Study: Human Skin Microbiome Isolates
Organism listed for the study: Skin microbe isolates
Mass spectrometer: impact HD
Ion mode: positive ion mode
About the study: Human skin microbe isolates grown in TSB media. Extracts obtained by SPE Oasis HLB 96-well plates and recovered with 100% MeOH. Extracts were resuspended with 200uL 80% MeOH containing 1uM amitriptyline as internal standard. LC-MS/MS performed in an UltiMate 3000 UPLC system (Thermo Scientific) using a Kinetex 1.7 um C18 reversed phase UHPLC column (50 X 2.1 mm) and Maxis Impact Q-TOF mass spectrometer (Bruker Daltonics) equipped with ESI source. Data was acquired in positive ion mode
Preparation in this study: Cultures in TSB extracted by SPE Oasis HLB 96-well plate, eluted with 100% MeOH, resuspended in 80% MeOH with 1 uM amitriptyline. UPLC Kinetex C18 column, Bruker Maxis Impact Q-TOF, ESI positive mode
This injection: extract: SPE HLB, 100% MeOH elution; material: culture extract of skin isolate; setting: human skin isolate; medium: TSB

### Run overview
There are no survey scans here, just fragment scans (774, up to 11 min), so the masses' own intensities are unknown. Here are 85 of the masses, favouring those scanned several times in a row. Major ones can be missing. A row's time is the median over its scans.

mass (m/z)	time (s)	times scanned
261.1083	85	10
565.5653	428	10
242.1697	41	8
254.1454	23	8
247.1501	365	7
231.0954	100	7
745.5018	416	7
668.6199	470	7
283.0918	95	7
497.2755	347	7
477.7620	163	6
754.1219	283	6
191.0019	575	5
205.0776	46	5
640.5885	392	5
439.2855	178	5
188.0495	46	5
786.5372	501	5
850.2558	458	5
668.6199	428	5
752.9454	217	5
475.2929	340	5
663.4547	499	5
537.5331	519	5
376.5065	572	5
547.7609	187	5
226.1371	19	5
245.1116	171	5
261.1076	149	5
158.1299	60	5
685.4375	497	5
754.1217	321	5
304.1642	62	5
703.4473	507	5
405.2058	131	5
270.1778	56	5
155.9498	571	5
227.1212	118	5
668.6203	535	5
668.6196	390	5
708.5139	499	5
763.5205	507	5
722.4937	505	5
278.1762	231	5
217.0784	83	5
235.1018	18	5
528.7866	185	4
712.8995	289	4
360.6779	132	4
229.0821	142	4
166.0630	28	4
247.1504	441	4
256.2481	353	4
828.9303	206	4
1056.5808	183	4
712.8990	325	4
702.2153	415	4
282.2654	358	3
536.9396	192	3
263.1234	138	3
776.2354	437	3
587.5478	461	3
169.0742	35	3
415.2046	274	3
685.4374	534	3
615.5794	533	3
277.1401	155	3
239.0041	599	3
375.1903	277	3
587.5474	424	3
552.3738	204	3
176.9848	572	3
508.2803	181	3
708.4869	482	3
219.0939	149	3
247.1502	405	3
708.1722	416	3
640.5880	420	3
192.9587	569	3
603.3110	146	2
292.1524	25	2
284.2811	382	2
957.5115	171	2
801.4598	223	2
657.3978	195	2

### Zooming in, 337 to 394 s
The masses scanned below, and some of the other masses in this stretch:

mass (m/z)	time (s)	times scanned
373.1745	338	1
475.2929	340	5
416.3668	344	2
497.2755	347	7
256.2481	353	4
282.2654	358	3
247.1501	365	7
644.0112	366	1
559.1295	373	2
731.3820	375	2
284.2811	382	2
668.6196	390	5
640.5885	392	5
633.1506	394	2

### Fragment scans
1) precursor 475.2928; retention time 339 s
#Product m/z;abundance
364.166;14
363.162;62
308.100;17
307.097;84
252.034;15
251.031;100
Tentative composition C26H35N8O+. This ion alone may not settle the call. Some main peaks are unassigned, so the spectrum may be mixed.

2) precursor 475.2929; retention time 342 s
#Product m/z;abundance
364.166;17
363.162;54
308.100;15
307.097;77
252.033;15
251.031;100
Tentative composition C26H35N8O+. This ion alone may not settle the call. Some main peaks are unassigned, so the spectrum may be mixed.

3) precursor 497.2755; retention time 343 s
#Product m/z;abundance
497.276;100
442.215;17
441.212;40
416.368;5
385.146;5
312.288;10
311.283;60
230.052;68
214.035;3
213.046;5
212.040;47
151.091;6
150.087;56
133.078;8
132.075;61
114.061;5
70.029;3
Tentative composition C26H34N8NaO+. This scan alone may not settle the call.

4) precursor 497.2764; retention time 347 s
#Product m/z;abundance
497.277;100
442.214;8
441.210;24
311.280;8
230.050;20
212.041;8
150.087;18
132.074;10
Tentative composition C27H37N4O5+. This scan alone may not settle the call.

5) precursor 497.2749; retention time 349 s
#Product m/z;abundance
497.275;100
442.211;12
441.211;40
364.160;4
Tentative composition C27H37N4O5+. This scan alone may not settle the call.

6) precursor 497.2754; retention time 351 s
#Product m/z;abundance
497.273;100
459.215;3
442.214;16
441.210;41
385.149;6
Tentative composition C27H37N4O5+. This scan alone may not settle the call.

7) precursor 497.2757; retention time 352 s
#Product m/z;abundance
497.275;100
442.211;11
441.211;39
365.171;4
Tentative composition C27H37N4O5+. This scan alone may not settle the call.

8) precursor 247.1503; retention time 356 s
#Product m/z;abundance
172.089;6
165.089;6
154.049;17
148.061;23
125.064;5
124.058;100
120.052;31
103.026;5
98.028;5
No annotation.

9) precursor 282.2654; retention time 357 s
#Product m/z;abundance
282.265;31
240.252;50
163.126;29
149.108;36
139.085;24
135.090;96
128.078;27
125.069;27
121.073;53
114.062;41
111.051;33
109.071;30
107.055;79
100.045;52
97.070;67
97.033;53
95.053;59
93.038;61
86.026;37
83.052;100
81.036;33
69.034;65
Small ions: 69.034 C4H5O+.

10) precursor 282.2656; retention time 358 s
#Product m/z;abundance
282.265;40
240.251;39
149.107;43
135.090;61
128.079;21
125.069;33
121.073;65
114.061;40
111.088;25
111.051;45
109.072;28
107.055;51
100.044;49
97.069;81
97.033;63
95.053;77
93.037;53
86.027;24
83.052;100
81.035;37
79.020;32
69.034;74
Small ions: 69.034 C4H5O+.

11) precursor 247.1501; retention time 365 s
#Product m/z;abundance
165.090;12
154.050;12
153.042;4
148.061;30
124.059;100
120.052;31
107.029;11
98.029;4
No confident match or formula.

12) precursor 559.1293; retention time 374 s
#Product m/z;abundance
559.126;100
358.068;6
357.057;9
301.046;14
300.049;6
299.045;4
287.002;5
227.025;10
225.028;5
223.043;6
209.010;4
Tentative composition C26H25ClN6NaO3S+. This scan alone may not settle the call.
Candidates for C26H25ClN6O3S [M+Na]+, with the chance of each:
- N#CCCN(C1CCCC1)S(=O)(=O)c1ccc(Nc2ncc3c(n2)-c2ccc(Cl)cc2NC(=O)C3)cc1 (0.08)
- [C-]#[N+]CCN(C1CCCC1)S(=O)(=O)c1ccc(Nc2ncc3c(n2)-c2ccc(Cl)cc2NC(=O)C3)cc1 (0.03)
- none of these (0.89)

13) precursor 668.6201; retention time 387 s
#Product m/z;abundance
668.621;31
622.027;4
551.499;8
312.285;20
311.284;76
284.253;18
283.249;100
Tentative composition C41H82NO5+. This scan alone may not settle the call.

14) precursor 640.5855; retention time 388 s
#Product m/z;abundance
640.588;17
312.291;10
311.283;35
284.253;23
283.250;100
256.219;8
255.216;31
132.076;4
Tentative composition C39H78NO5+.

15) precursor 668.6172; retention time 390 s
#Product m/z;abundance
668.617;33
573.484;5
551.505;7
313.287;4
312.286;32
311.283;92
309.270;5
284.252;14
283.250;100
Tentative composition C41H82NO5+. This scan alone may not settle the call.
Fragment ions:
- 551.505 C35H67O4+
- 668.617 precursor

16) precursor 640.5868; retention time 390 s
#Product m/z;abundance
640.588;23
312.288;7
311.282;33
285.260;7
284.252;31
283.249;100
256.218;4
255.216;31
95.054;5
Tentative composition C39H78NO5+.

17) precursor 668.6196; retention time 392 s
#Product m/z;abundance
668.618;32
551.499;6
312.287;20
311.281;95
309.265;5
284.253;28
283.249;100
Tentative composition C41H82NO5+. This scan alone may not settle the call.

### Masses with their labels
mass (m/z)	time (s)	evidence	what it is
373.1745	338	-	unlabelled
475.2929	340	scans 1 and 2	tentatively C26H35N8O+ (the spectrum may be mixed)
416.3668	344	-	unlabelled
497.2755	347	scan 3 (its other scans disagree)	tentatively C26H34N8NaO+
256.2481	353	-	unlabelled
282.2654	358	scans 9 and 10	unlabelled
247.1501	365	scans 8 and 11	unlabelled
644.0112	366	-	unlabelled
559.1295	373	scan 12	tentatively C26H25ClN6NaO3S+
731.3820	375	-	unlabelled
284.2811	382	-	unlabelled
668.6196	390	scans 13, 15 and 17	tentatively C41H82NO5+
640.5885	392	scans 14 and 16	tentatively C39H78NO5+
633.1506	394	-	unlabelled